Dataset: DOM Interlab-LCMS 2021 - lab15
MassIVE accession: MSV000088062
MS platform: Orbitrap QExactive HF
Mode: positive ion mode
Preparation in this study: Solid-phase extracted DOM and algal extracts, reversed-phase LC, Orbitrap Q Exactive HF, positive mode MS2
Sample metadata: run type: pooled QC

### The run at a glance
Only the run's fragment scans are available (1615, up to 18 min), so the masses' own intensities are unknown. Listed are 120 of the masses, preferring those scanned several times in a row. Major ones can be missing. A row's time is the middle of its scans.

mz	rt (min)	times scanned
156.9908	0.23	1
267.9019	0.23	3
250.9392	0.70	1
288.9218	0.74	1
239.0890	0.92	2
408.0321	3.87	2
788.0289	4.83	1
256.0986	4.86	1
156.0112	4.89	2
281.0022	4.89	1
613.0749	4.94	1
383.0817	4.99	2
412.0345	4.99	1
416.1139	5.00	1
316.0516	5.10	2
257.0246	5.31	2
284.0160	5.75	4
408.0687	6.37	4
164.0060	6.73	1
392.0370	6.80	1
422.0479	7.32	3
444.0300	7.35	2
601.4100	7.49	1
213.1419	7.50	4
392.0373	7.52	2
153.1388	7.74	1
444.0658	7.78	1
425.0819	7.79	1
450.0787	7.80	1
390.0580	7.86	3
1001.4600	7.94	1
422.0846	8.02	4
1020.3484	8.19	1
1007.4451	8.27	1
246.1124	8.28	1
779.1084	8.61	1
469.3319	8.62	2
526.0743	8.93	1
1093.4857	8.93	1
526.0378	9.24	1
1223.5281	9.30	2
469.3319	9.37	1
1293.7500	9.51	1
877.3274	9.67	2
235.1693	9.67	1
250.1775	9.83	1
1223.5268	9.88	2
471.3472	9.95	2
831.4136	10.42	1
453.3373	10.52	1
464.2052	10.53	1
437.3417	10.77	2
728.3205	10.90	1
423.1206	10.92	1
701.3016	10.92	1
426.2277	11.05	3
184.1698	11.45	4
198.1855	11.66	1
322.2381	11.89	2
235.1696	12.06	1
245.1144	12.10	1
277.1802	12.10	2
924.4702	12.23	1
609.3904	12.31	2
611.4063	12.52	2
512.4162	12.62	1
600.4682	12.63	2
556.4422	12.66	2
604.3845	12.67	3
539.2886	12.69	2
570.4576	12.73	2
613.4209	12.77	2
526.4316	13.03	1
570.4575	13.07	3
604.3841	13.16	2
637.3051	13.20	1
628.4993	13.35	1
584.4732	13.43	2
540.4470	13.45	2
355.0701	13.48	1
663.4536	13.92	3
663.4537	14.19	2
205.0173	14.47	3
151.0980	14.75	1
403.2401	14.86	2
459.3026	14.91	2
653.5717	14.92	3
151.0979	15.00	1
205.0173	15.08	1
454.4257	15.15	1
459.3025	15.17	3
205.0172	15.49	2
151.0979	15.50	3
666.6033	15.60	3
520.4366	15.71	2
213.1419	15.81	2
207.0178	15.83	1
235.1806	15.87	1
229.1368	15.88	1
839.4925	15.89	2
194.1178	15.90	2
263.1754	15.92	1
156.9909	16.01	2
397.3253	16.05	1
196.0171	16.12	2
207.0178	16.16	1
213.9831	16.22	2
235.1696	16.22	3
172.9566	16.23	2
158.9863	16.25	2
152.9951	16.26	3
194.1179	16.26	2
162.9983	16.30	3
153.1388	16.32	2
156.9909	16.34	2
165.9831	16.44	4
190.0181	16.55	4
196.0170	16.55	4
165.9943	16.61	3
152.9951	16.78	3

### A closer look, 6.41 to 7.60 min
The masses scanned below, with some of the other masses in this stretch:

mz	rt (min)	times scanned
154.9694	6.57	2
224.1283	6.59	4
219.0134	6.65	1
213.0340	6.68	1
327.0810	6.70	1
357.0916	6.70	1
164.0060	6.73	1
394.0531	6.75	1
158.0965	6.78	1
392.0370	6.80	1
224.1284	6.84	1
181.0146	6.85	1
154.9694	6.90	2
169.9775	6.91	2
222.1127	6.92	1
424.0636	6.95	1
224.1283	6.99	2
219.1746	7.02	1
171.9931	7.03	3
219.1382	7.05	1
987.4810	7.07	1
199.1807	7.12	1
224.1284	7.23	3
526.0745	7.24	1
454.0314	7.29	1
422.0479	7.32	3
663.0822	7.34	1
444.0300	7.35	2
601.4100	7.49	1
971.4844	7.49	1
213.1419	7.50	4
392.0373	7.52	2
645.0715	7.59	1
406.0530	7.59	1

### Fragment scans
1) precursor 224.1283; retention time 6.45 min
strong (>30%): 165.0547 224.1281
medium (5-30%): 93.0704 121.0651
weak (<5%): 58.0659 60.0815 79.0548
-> Composition C12H18NO3+; not identified further. Estimated probability 1.00.
Fragment ions:
58.0659: C3H8N+
60.0815: C3H10N+
79.0548: C6H7+
93.0704: C7H9+
121.0651: C8H9O+
165.0547: C9H9O3+ loss of C3H9N
224.1281: C12H18NO3+ precursor

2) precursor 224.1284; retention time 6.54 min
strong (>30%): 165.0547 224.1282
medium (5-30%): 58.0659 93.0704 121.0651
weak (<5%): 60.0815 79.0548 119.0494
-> Composition C12H18NO3+; not identified further. Estimated probability 1.00.
Possible structures for C12H18NO3 [M]+ (probability):
10% tyrosine betaine, C[N+](C)(C)C(Cc1ccc(O)cc1)C(=O)O
5% C[N+](C)(C)CC(OC(=O)O)c1ccccc1 (in silico)
85% something else
Fragment ions:
58.0659: C3H8N+
60.0815: C3H10N+
79.0548: C6H7+
93.0704: C7H9+
119.0494: C8H7O+
121.0651: C8H9O+
165.0547: C9H9O3+ loss of C3H9N
224.1282: C12H18NO3+ precursor

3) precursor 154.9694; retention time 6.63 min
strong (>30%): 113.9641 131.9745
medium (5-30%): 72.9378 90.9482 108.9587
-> Likely inorganic or metal-containing ion. Estimated probability 0.80.

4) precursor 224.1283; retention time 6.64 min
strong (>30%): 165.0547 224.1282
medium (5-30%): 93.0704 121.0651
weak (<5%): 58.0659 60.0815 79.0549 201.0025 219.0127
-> Composition C12H18NO3+; not identified further. Estimated probability 1.00.
Fragment ions:
58.0659: C3H8N+
60.0815: C3H10N+
79.0549: C6H7+
93.0704: C7H9+
121.0651: C8H9O+
165.0547: C9H9O3+ loss of C3H9N
224.1282: C12H18NO3+ precursor

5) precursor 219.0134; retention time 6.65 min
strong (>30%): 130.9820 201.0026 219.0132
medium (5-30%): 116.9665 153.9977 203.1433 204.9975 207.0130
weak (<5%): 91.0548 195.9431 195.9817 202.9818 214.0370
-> Neutral losses: H2O to 201.0026. Formula: undetermined. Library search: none.

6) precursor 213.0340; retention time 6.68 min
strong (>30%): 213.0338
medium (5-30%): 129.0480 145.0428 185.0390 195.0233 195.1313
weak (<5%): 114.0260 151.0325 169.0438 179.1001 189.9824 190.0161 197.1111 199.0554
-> Neutral losses: H2O to 195.0233, CO to 185.0390, CO2 to 169.0438. Formula: undetermined. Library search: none.

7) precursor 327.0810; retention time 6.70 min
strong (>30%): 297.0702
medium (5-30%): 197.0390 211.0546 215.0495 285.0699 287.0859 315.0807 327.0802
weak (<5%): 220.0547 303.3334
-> Formula candidates: C17H15N2O3S+, score 0.13. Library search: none.

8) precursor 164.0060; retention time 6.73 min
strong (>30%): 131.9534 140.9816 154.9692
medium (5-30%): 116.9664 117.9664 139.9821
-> Likely inorganic or metal-containing ion. Estimated probability 0.80.

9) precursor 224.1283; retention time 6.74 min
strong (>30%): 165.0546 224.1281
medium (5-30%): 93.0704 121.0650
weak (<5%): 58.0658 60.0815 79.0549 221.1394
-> Composition C12H18NO3+; not identified further. Estimated probability 1.00.
Possible structures for C12H18NO3 [M]+ (probability):
10% tyrosine betaine, C[N+](C)(C)C(Cc1ccc(O)cc1)C(=O)O
5% C[N+](C)(C)CC(OC(=O)O)c1ccccc1 (in silico)
85% something else
Fragment ions:
58.0658: C3H8N+
60.0815: C3H10N+
79.0549: C6H7+
93.0704: C7H9+
121.0650: C8H9O+
165.0546: C9H9O3+ loss of C3H9N
224.1281: C12H18NO3+ precursor

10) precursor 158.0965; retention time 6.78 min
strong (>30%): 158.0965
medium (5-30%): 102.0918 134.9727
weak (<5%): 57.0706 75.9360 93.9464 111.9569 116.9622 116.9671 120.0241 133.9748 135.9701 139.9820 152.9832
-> By mass alone: 57.0706 C4H9+. Formula: undetermined. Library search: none.

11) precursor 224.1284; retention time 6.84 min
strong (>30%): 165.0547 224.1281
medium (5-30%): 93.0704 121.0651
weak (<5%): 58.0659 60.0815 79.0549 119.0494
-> Composition C12H18NO3+; not identified further. Estimated probability 1.00.
Possible structures for C12H18NO3 [M]+ (probability):
10% tyrosine betaine, C[N+](C)(C)C(Cc1ccc(O)cc1)C(=O)O
5% C[N+](C)(C)CC(OC(=O)O)c1ccccc1 (in silico)
85% something else
Fragment ions:
58.0659: C3H8N+
60.0815: C3H10N+
79.0549: C6H7+
93.0704: C7H9+
121.0651: C8H9O+
165.0547: C9H9O3+ loss of C3H9N
224.1281: C12H18NO3+ precursor

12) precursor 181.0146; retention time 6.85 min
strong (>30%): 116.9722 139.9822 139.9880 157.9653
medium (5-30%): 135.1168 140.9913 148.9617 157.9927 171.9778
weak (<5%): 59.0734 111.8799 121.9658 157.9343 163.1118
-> Likely inorganic or metal-containing ion. Estimated probability 0.80.

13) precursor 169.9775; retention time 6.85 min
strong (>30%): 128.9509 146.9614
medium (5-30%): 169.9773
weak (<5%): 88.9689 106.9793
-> Likely inorganic or metal-containing ion. Estimated probability 0.80.

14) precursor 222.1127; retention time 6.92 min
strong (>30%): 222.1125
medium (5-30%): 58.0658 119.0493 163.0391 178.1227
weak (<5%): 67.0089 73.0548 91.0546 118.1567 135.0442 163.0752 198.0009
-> Composition C12H16NO3+; not identified further. Estimated probability 1.00.
Possible structures for C12H16NO3 [M]+ (probability):
9% C[N+](C)(C)CC(=O)c1ccc(C(=O)O)cc1 (in silico)
7% C[N+](C)(C)C(C(=O)O)C(=O)c1ccccc1 (in silico)
84% something else
Fragment ions:
58.0658: C3H8N+
91.0546: C7H7+
119.0493: C8H7O+
135.0442: C8H7O2+ loss of C4H9NO
163.0391: C9H7O3+ loss of C3H9N
163.0752: C10H11O2+ loss of C2H5NO
178.1227: C11H16NO+ loss of CO2
222.1125: C12H16NO3+ precursor

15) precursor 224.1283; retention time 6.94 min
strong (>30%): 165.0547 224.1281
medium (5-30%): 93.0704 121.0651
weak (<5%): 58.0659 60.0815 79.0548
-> Composition C12H18NO3+; not identified further. Estimated probability 1.00.
Fragment ions:
58.0659: C3H8N+
60.0815: C3H10N+
79.0548: C6H7+
93.0704: C7H9+
121.0651: C8H9O+
165.0547: C9H9O3+ loss of C3H9N
224.1281: C12H18NO3+ precursor

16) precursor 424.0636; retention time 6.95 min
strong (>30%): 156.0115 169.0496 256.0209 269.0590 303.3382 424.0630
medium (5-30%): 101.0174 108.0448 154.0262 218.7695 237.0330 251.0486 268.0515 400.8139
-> Ion C17H18N3O6S2+, likely [M+H]+ of C17H17N3O6S2; structure open. Estimated probability 0.88. Class: Benzene and substituted derivatives.
Fragment ions:
101.0174: C3H5N2S+
108.0448: C6H6NO+
154.0262: C5H4N3O3+
156.0115: C6H6NO2S+
169.0496: C8H9O4+
237.0330: C10H9N2O3S+
251.0486: C11H11N2O3S+
256.0209: C14H8O3S+•
268.0515: C11H12N2O4S+•
424.0630: C17H18N3O6S2+ precursor

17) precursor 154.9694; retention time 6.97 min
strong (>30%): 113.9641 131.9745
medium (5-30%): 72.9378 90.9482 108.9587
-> Likely inorganic or metal-containing ion. Estimated probability 0.80.

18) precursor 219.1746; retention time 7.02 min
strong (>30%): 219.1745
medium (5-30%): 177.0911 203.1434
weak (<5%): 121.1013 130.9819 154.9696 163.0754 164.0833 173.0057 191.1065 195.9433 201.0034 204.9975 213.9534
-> Tentative composition C15H23O+. This spectrum alone may not be enough to confirm it.

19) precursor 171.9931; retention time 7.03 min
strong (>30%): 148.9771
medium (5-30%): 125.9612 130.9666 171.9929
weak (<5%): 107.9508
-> Likely inorganic or metal-containing ion. Estimated probability 0.80.

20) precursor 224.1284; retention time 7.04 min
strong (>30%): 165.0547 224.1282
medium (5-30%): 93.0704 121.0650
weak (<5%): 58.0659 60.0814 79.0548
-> Composition C12H18NO3+; not identified further. Estimated probability 1.00.
Fragment ions:
58.0659: C3H8N+
60.0814: C3H10N+
79.0548: C6H7+
93.0704: C7H9+
121.0650: C8H9O+
165.0547: C9H9O3+ loss of C3H9N
224.1282: C12H18NO3+ precursor

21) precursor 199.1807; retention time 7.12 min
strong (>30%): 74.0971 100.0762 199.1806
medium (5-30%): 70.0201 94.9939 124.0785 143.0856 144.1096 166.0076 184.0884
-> Ion C11H23N2O+, likely [M+H]+ of C11H22N2O; structure open. Estimated probability 0.79.
Possible structures for C11H22N2O [M+H]+ (probability):
10% 3-cyclohexyl-1,1-diethylurea, CCN(CC)C(=O)NC1CCCCC1
90% something else
Fragment ions:
74.0971: C4H12N+
100.0762: C5H10NO+ loss of C6H13N
199.1806: C11H23N2O+ precursor

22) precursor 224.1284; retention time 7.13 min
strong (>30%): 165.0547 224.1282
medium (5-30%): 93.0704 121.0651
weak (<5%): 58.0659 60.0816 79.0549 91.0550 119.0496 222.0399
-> Composition C12H18NO3+; not identified further. Estimated probability 1.00.
Possible structures for C12H18NO3 [M]+ (probability):
10% tyrosine betaine, C[N+](C)(C)C(Cc1ccc(O)cc1)C(=O)O
5% C[N+](C)(C)CC(OC(=O)O)c1ccccc1 (in silico)
85% something else
Fragment ions:
58.0659: C3H8N+
60.0816: C3H10N+
79.0549: C6H7+
93.0704: C7H9+
121.0651: C8H9O+
165.0547: C9H9O3+ loss of C3H9N
224.1282: C12H18NO3+ precursor

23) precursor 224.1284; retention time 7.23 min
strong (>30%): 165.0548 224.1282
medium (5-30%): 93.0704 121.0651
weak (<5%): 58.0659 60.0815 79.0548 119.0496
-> Composition C12H18NO3+; not identified further. Estimated probability 1.00.
Possible structures for C12H18NO3 [M]+ (probability):
10% tyrosine betaine, C[N+](C)(C)C(Cc1ccc(O)cc1)C(=O)O
5% C[N+](C)(C)CC(OC(=O)O)c1ccccc1 (in silico)
85% something else
Fragment ions:
58.0659: C3H8N+
60.0815: C3H10N+
79.0548: C6H7+
93.0704: C7H9+
121.0651: C8H9O+
165.0548: C9H9O3+ loss of C3H9N
224.1282: C12H18NO3+ precursor

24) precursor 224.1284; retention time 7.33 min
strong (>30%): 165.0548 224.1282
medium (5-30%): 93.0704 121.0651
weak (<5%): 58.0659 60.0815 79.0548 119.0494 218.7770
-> Composition C12H18NO3+; not identified further. Estimated probability 1.00.
Possible structures for C12H18NO3 [M]+ (probability):
10% tyrosine betaine, C[N+](C)(C)C(Cc1ccc(O)cc1)C(=O)O
5% C[N+](C)(C)CC(OC(=O)O)c1ccccc1 (in silico)
85% something else
Fragment ions:
58.0659: C3H8N+
60.0815: C3H10N+
79.0548: C6H7+
93.0704: C7H9+
121.0651: C8H9O+
165.0548: C9H9O3+ loss of C3H9N
224.1282: C12H18NO3+ precursor

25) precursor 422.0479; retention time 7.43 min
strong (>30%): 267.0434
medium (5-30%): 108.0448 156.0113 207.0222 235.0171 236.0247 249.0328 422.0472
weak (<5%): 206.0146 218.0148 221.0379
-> Tentative composition C17H16N3O6S2+.

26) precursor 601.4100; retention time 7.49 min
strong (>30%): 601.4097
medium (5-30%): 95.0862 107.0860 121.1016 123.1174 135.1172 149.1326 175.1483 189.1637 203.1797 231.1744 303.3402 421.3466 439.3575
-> Tentative composition C36H57O7+. Estimated probability 0.77.
Possible structures for C36H58O8 [M+H-H2O]+ (probability):
10% CC1(C)CCC2(C(=O)OC3OC(CO)C(O)C(O)C3O)CCC3(C)C(=CCC4C5(C)CCC(O)C(C)(C)C5CCC43C)C2C1
90% something else
Fragment ions:
95.0862: C7H11+
107.0860: C8H11+
121.1016: C9H13+
123.1174: C9H15+
135.1172: C10H15+
149.1326: C11H17+
175.1483: C13H19+
189.1637: C14H21+
203.1797: C15H23+
421.3466: C30H45O+
439.3575: C30H47O2+
601.4097: C36H57O7+ precursor

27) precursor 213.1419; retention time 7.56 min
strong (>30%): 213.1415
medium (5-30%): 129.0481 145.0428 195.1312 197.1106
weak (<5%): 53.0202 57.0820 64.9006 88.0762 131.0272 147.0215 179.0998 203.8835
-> Neutral losses: H2O to 195.1312. Formula: undetermined. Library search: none.

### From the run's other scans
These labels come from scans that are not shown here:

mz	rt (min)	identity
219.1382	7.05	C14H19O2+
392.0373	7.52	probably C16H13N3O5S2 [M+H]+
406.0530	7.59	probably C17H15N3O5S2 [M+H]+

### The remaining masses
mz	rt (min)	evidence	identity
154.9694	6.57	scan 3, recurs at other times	probably an inorganic or metal-containing ion (perhaps background, or a peak's tail)
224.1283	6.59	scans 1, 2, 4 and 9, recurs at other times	C12H18NO3+ (perhaps background, or a peak's tail)
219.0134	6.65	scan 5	unknown
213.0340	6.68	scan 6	unknown
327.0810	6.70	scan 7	unknown
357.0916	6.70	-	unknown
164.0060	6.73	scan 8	probably an inorganic or metal-containing ion
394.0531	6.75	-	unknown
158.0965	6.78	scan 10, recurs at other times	unknown (perhaps background, or a peak's tail)
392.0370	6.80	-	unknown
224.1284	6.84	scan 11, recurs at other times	C12H18NO3+ (perhaps background, or a peak's tail)
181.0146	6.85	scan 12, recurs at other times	probably an inorganic or metal-containing ion (perhaps background, or a peak's tail)
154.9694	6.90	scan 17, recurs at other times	probably an inorganic or metal-containing ion (perhaps background, or a peak's tail)
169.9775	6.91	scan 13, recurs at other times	probably an inorganic or metal-containing ion (perhaps background, or a peak's tail)
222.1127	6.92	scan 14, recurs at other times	C12H16NO3+ (perhaps background, or a peak's tail)
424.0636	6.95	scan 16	probably C17H17N3O6S2 [M+H]+
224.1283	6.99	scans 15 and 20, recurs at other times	C12H18NO3+ (perhaps background, or a peak's tail)
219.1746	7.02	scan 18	tentatively C15H23O+
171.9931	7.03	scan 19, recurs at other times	probably an inorganic or metal-containing ion (perhaps background, or a peak's tail)
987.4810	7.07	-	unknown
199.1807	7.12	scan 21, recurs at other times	probably C11H22N2O [M+H]+ (perhaps background, or a peak's tail)
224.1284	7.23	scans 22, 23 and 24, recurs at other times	C12H18NO3+ (perhaps background, or a peak's tail)
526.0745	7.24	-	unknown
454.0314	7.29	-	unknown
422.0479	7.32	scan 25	tentatively C17H16N3O6S2+
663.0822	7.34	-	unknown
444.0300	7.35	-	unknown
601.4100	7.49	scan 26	tentatively C36H57O7+
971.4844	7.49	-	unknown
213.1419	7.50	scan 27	unknown
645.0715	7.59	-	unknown